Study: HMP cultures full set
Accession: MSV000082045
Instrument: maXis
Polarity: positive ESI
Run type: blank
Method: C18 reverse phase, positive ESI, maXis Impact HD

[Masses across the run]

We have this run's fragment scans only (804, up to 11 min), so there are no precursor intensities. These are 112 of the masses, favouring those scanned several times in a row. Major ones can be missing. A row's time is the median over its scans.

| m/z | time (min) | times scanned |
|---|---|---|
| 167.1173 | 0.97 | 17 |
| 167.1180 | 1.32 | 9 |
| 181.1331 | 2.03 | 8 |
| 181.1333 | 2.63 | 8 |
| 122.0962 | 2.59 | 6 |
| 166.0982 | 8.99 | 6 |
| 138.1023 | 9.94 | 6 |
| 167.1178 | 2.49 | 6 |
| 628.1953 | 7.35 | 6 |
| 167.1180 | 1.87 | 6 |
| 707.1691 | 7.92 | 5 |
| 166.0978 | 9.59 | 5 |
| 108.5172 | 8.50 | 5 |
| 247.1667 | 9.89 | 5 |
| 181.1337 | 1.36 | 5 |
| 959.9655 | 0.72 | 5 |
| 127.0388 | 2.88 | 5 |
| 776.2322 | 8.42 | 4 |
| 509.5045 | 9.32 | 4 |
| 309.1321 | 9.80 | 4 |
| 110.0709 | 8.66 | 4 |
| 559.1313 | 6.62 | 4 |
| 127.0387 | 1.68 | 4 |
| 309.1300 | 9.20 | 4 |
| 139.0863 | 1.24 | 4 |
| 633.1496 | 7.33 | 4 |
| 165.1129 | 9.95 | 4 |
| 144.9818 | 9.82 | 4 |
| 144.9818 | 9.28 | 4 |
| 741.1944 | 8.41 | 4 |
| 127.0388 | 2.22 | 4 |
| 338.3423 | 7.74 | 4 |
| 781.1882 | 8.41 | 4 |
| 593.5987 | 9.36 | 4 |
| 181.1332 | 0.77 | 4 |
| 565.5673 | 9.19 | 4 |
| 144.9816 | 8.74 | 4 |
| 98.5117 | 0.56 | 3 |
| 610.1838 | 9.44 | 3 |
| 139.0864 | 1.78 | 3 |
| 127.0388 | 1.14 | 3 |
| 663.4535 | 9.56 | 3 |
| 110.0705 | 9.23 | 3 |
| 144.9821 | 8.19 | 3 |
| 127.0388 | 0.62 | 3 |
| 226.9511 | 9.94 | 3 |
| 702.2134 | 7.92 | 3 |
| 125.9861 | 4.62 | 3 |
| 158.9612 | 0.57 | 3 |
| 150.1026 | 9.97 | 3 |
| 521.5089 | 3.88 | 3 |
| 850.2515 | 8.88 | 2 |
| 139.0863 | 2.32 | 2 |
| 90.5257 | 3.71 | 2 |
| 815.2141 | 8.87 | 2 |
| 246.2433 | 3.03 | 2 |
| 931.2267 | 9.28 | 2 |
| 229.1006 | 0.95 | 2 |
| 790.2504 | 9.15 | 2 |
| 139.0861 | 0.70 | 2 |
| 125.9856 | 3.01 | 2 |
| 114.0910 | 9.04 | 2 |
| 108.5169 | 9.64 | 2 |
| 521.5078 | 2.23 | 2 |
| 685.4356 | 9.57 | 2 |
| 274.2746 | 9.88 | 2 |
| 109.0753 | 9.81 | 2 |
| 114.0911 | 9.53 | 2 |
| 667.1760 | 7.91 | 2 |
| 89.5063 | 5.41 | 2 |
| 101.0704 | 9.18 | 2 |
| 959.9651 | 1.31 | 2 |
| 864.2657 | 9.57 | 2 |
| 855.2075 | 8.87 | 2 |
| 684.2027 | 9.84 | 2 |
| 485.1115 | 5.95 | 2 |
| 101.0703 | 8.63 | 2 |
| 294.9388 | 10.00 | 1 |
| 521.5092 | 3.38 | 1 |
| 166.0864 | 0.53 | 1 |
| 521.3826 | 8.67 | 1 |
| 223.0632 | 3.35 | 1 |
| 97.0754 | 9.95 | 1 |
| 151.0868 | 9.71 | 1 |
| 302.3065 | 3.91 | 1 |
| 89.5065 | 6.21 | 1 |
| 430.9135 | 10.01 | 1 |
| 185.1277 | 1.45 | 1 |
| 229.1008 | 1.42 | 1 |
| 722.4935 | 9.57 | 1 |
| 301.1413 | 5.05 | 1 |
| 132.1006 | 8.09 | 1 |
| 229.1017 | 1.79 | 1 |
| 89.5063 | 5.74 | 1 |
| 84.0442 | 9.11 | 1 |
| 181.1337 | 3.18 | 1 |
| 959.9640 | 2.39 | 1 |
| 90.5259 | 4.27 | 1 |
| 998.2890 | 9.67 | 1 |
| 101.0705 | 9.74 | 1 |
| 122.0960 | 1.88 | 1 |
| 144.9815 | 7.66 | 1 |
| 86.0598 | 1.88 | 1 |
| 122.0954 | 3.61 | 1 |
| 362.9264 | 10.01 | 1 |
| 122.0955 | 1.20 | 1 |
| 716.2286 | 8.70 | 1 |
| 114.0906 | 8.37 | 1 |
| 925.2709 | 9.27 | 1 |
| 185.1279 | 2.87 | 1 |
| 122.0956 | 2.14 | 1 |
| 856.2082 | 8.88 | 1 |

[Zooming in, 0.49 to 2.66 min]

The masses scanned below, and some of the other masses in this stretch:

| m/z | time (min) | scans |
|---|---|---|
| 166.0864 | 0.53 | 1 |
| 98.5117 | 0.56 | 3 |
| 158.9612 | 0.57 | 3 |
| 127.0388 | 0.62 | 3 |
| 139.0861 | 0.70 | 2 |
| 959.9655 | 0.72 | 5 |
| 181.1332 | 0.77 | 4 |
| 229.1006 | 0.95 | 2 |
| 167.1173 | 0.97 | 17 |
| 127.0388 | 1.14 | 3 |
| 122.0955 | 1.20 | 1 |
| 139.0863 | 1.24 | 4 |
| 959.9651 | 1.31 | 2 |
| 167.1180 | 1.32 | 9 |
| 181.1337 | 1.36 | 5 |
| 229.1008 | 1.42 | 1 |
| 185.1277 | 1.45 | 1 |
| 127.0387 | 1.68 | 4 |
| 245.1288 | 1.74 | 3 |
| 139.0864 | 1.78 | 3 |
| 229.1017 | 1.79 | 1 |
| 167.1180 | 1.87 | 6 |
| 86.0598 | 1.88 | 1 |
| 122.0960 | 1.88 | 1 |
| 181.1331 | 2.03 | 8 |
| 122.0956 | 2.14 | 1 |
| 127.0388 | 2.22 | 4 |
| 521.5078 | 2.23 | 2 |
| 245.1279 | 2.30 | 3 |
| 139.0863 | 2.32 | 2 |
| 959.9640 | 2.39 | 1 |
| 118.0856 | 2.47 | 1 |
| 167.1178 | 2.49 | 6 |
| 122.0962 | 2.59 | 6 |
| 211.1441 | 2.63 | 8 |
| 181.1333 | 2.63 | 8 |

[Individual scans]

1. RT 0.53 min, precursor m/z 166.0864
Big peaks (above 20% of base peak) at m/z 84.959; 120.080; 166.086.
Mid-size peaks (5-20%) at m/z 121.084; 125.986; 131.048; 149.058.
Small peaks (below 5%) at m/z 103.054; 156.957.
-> C9H12NO2+; most likely C9H11NO2 as [M+H]+. No structure assigned.
Ranked candidates for C9H11NO2 [M+H]+: Phenylalanine, NC(Cc1ccccc1)C(=O)O, p=41% | none of these, p=59%
Annotated peaks: 166.086 C9H12NO2+ precursor | 131.048 C9H7O+ loss of H2O + NH3 | 120.080 C8H10N+ loss of CH2O2

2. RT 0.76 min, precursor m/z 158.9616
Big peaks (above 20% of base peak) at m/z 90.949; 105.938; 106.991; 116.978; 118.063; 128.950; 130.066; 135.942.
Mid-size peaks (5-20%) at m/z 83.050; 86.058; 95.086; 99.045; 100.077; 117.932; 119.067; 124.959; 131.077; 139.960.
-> Losses from the precursor: CH2O to 128.950. No formula scored well. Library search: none.

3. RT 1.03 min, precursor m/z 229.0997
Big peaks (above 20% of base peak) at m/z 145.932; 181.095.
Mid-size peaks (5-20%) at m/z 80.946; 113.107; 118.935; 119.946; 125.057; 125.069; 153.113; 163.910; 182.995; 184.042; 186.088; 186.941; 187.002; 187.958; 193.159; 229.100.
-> Best ion formula, uncertain: C10H17N2O2S+. The call may need more than this one scan. Much of the strong signal is not assigned to this ion.

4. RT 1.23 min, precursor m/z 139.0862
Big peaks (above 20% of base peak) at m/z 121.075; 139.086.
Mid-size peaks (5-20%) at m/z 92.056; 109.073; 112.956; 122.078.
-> C7H11N2O+; most likely C7H10N2O as [M+H]+. No structure assigned.
Ranked candidates for C7H10N2O [M+H]+: [1-(1H-imidazol-5-yl)cyclopropyl]methanol, OCC1(c2cnc[nH]2)CC1, p=9% | 3-(2-methyl-1H-imidazol-5-yl)prop-2-en-1-ol, Cc1ncc(C=CCO)[nH]1, p=8% | 1-(1H-imidazol-2-yl)but-3-en-1-ol, C=CCC(O)c1ncc[nH]1, p=4% | [2-(methylamino)-3-pyridinyl]methanol, CNc1ncccc1CO, p=4% | none of these, p=75%
Annotated peaks: 139.086 C7H11N2O+ precursor | 121.075 C7H9N2+ loss of H2O

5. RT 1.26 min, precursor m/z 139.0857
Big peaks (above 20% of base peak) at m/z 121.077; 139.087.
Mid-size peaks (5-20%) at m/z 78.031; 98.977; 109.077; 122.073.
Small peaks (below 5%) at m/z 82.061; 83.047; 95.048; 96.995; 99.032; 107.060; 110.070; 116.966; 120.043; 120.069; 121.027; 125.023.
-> Ion formula C7H11N2O+; adduct and structure open. This scan alone may not settle the call.

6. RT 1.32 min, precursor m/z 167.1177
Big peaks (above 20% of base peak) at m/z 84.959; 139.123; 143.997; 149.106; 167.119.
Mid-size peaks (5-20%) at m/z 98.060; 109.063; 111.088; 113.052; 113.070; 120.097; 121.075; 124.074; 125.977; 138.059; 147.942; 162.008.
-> C9H15N2O+; most likely C9H14N2O as [M+H]+. No structure assigned.
Annotated peaks: 167.119 C9H15N2O+ precursor | 149.106 C9H13N2+ loss of H2O | 139.123 C8H15N2+ loss of CO | 124.074 C7H10NO+ loss of C2H5N | 121.075 C7H9N2+ loss of C2H6O | 113.070 C5H9N2O+ loss of C4H6 | 98.060 C5H8NO+ loss of C4H7N

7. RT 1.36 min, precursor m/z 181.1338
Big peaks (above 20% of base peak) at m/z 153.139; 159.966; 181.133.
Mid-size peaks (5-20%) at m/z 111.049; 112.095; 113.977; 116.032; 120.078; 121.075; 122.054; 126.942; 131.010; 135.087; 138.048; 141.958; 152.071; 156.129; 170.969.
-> Best ion formula, uncertain: C10H17N2O+.

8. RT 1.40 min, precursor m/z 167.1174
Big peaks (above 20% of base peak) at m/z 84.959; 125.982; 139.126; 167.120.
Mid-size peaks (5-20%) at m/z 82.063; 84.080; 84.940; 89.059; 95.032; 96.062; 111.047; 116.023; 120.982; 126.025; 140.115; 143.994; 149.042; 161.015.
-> Small ions: 84.080 C5H10N+. No formula scored well. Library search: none.

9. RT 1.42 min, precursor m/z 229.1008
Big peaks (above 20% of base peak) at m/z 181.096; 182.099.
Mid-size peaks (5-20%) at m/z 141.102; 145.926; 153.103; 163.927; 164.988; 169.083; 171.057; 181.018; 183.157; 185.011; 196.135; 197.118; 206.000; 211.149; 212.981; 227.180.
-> C10H17N2O2S+; most likely C10H16N2O2S as [M+H]+. No structure assigned. Likely class: Carboxylic acids and derivatives. This scan alone may not settle the call.
Ranked candidates for C10H16N2O2S [M+H]+: cyclo(methionylpropyl), CSCCC1NC(=O)C2CCCN2C1=O, p=42% | none of these, p=58%
Annotated peaks: 181.096 C9H13N2O2+ loss of CH4S | 171.057 C7H11N2OS+ loss of C3H6O | 153.103 C8H13N2O+ loss of C2H4OS | 141.102 C7H13N2O+ loss of C3H4OS

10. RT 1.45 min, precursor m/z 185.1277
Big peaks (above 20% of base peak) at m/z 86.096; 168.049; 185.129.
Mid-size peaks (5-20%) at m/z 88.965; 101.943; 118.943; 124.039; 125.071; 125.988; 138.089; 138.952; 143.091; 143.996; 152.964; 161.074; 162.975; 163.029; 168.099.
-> Best ion formula, uncertain: C9H17N2O2+.

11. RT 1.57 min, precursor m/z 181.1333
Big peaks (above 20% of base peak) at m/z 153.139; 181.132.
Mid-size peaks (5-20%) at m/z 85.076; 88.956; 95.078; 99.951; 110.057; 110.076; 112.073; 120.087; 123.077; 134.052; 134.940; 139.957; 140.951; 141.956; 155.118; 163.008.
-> C10H17N2O+; most likely C10H16N2O as [M+H]+. No structure assigned.
Annotated peaks: 181.132 C10H17N2O+ precursor | 155.118 C8H15N2O+ loss of C2H2 | 153.139 C9H17N2+ loss of CO | 85.076 C4H9N2+ loss of C6H8O

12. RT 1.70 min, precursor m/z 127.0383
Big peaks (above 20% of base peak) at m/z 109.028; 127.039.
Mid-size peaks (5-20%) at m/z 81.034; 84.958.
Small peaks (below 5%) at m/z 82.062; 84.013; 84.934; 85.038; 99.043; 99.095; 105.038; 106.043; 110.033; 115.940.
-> Ion formula C6H7O3+; adduct and structure open. This scan alone may not settle the call.

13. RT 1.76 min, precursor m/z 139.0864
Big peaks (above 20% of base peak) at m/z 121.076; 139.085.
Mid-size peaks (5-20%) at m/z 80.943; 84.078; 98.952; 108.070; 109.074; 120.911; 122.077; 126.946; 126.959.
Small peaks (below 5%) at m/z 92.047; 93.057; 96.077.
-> Ion formula C7H11N2O+; adduct and structure open. This scan alone may not settle the call.

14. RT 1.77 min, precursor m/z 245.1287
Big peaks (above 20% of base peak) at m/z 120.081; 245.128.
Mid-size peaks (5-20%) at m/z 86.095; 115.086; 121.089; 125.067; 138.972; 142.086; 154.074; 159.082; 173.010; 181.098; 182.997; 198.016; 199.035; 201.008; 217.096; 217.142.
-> Tentatively cyclo(L-Phe-D-Pro), O=C1NC(Cc2ccccc2)C(=O)N2CCCC12 or a related isomer (C14H16N2O2, [M+H]+).
Annotated peaks: 245.128 C14H17N2O2+ precursor | 217.096 C12H13N2O2+ loss of C2H4 | 154.074 C7H10N2O2+• | 142.086 C7H12NO2+ loss of C7H5N | 121.089 C8H11N+• | 120.081 C8H10N+ loss of C6H7NO2 | 115.086 C5H11N2O+ loss of C9H6O | 86.095 C5H12N+ loss of C9H5NO2

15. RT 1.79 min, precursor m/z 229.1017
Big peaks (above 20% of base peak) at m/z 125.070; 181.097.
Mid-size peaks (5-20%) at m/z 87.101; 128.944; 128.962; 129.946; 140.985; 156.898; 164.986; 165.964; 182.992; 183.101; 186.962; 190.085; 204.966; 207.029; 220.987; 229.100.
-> Ion formula C10H17N2O2S+; adduct and structure open. This scan alone may not settle the call.

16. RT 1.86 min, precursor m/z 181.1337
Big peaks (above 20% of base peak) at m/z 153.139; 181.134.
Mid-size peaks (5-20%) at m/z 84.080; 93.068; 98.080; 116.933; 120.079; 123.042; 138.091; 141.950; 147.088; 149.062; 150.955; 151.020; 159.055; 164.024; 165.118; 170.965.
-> C10H17N2O+; most likely C10H16N2O as [M+H]+. No structure assigned.
Annotated peaks: 181.134 C10H17N2O+ precursor | 153.139 C9H17N2+ loss of CO | 138.091 C8H12NO+ loss of C2H5N | 84.080 C5H10N+ loss of C5H7NO

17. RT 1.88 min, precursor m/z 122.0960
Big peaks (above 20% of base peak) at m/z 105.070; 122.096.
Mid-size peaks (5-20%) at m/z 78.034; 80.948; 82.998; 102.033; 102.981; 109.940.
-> C8H12N+; most likely C8H11N as [M+H]+. No structure assigned.
Ranked candidates for C8H11N [M+H]+: 2,5-Xylidine, Cc1ccc(C)c(N)c1, p=25% | Phenethylamine, NCCc1ccccc1, p=6% | (3-methylidenecyclohexa-1,5-dien-1-yl)methanamine, C=C1C=C(CN)C=CC1, p=5% | none of these, p=64%
Annotated peaks: 122.096 C8H12N+ precursor | 105.070 C8H9+ loss of NH3 | 78.034 C5H4N+ loss of C3H8

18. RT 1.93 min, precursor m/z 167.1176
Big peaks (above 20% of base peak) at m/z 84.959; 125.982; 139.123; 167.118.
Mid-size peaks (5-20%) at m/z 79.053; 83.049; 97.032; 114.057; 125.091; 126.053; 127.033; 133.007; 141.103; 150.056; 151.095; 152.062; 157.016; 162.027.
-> Best ion formula, uncertain: C9H15N2O+. This scan alone may not settle the call. Much of the strong signal is not assigned to this ion.

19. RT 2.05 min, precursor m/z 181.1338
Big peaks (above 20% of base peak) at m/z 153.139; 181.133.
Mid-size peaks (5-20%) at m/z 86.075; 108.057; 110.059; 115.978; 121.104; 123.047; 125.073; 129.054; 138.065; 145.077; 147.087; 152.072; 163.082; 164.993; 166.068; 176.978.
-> C10H17N2O+; most likely C10H16N2O as [M+H]+. No structure assigned.

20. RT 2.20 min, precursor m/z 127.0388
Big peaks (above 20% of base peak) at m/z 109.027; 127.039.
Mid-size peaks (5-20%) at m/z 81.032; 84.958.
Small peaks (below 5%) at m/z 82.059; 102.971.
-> Ion formula C6H7O3+; adduct and structure open.
Annotated peaks: 127.039 C6H7O3+ precursor | 109.027 C6H5O2+ loss of H2O | 81.032 C5H5O+ loss of CH2O2

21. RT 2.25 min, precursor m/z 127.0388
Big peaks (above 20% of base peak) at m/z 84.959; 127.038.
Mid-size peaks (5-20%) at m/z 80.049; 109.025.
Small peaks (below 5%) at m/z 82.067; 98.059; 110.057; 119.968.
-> Ion formula C6H7O3+; adduct and structure open. This scan alone may not settle the call.

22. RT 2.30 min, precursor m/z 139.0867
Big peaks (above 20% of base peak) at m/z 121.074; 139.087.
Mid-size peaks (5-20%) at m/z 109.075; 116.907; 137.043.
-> C7H11N2O+; most likely C7H10N2O as [M+H]+. No structure assigned.
Ranked candidates for C7H10N2O [M+H]+: [2-(methylamino)-3-pyridinyl]methanol, CNc1ncccc1CO, p=13% | (5-ethenyl-1-methylimidazol-2-yl)methanol, C=Cc1cnc(CO)n1C, p=7% | (3-amino-2-methyl-4-pyridinyl)methanol, Cc1nccc(CO)c1N, p=6% | (5,6-dimethylpyrazin-2-yl)methanol, Cc1ncc(CO)nc1C, p=5% | none of these, p=69%
Annotated peaks: 139.087 C7H11N2O+ precursor | 121.074 C7H9N2+ loss of H2O | 109.075 C6H9N2+ loss of CH2O

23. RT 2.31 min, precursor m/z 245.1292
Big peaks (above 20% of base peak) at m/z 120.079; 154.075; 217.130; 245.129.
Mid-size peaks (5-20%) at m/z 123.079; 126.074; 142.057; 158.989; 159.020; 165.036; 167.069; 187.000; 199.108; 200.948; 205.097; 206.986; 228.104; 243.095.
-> C14H17N2O2+; most likely C14H16N2O2 as [M+H]+. No structure assigned.

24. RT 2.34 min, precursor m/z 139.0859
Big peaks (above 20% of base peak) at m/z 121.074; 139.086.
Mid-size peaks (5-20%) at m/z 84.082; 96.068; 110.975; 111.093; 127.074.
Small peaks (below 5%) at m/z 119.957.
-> Best ion formula, uncertain: C7H11N2O+. This scan alone may not settle the call.

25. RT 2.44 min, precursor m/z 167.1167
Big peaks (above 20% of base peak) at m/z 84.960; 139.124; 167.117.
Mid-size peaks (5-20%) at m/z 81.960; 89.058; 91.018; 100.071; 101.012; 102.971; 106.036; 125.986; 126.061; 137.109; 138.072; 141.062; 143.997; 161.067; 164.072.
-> Best ion formula, uncertain: C9H15N2O+. This scan alone may not settle the call.

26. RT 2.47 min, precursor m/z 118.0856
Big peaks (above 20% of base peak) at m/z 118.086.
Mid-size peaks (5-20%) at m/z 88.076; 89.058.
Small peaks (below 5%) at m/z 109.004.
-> Ion formula C5H12NO2+; adduct and structure open.
Annotated peaks: 118.086 C5H12NO2+ precursor | 89.058 C4H9O2+ loss of CH3N | 88.076 C4H10NO+ loss of CH2O

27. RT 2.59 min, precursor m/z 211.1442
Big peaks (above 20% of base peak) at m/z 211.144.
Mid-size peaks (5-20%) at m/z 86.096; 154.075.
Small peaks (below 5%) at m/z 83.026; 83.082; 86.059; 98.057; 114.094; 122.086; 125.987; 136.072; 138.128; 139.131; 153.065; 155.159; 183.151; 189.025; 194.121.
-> Tentatively Cyclo(proline-leucine), CC(C)CC1NC(=O)C2CCCN2C1=O or a related isomer (C11H18N2O2, [M+H]+).

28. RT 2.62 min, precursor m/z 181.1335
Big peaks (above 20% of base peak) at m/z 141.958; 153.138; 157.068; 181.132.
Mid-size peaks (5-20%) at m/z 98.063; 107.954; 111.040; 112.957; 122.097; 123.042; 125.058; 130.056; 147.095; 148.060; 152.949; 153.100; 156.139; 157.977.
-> C10H17N2O+; most likely C10H16N2O as [M+H]+. No structure assigned.

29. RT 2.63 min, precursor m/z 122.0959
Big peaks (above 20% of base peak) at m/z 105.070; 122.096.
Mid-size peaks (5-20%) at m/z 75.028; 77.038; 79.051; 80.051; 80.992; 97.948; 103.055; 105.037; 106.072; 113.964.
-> Ion formula C8H12N+; adduct and structure open. This scan alone may not settle the call.
Annotated peaks: 122.096 C8H12N+ precursor | 105.070 C8H9+ loss of NH3 | 77.038 C6H5+ loss of C2H7N

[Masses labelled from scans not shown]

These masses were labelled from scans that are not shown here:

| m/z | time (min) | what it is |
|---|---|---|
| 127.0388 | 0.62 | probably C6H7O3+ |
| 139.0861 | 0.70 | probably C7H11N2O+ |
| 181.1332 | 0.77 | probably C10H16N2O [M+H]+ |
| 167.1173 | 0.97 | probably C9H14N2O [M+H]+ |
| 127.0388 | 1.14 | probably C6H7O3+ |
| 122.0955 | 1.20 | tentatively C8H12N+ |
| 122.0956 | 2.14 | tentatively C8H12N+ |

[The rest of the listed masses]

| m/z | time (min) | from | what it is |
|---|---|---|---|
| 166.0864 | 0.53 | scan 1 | probably C9H11NO2 [M+H]+ |
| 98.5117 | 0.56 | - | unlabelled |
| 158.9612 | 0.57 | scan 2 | unlabelled |
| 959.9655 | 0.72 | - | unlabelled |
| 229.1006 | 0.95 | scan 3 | tentatively C10H17N2O2S+ (the spectrum may be mixed) |
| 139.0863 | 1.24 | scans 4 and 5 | probably C7H10N2O [M+H]+ |
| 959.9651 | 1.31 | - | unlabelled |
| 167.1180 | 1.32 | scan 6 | probably C9H14N2O [M+H]+ |
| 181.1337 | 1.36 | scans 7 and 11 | probably C10H16N2O [M+H]+ |
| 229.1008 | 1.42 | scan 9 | probably C10H16N2O2S [M+H]+ |
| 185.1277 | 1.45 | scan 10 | tentatively C9H17N2O2+ |
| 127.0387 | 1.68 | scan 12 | probably C6H7O3+ |
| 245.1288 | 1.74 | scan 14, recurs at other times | tentatively cyclo(L-Phe-D-Pro) or an isomer, C14H16N2O2 [M+H]+ (perhaps background, or a peak's tail) |
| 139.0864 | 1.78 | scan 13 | probably C7H11N2O+ |
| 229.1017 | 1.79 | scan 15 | probably C10H17N2O2S+ |
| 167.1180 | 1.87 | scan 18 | tentatively C9H15N2O+ (the spectrum may be mixed) |
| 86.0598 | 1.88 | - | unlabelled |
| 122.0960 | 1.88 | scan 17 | probably C8H11N [M+H]+ |
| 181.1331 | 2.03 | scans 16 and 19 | probably C10H16N2O [M+H]+ |
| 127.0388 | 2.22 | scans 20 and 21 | C6H7O3+ |
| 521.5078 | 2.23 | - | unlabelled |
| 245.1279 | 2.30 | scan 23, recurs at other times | probably C14H16N2O2 [M+H]+ (perhaps background, or a peak's tail) |
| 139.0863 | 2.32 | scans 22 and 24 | probably C7H10N2O [M+H]+ |
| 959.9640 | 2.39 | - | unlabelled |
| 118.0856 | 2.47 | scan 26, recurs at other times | C5H12NO2+ (perhaps background, or a peak's tail) |
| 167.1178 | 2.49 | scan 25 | tentatively C9H15N2O+ |
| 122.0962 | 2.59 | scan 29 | probably C8H12N+ |
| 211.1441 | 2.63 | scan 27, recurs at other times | tentatively Cyclo(proline-leucine) or an isomer, C11H18N2O2 [M+H]+ (perhaps background, or a peak's tail) |
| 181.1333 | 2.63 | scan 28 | probably C10H16N2O [M+H]+ |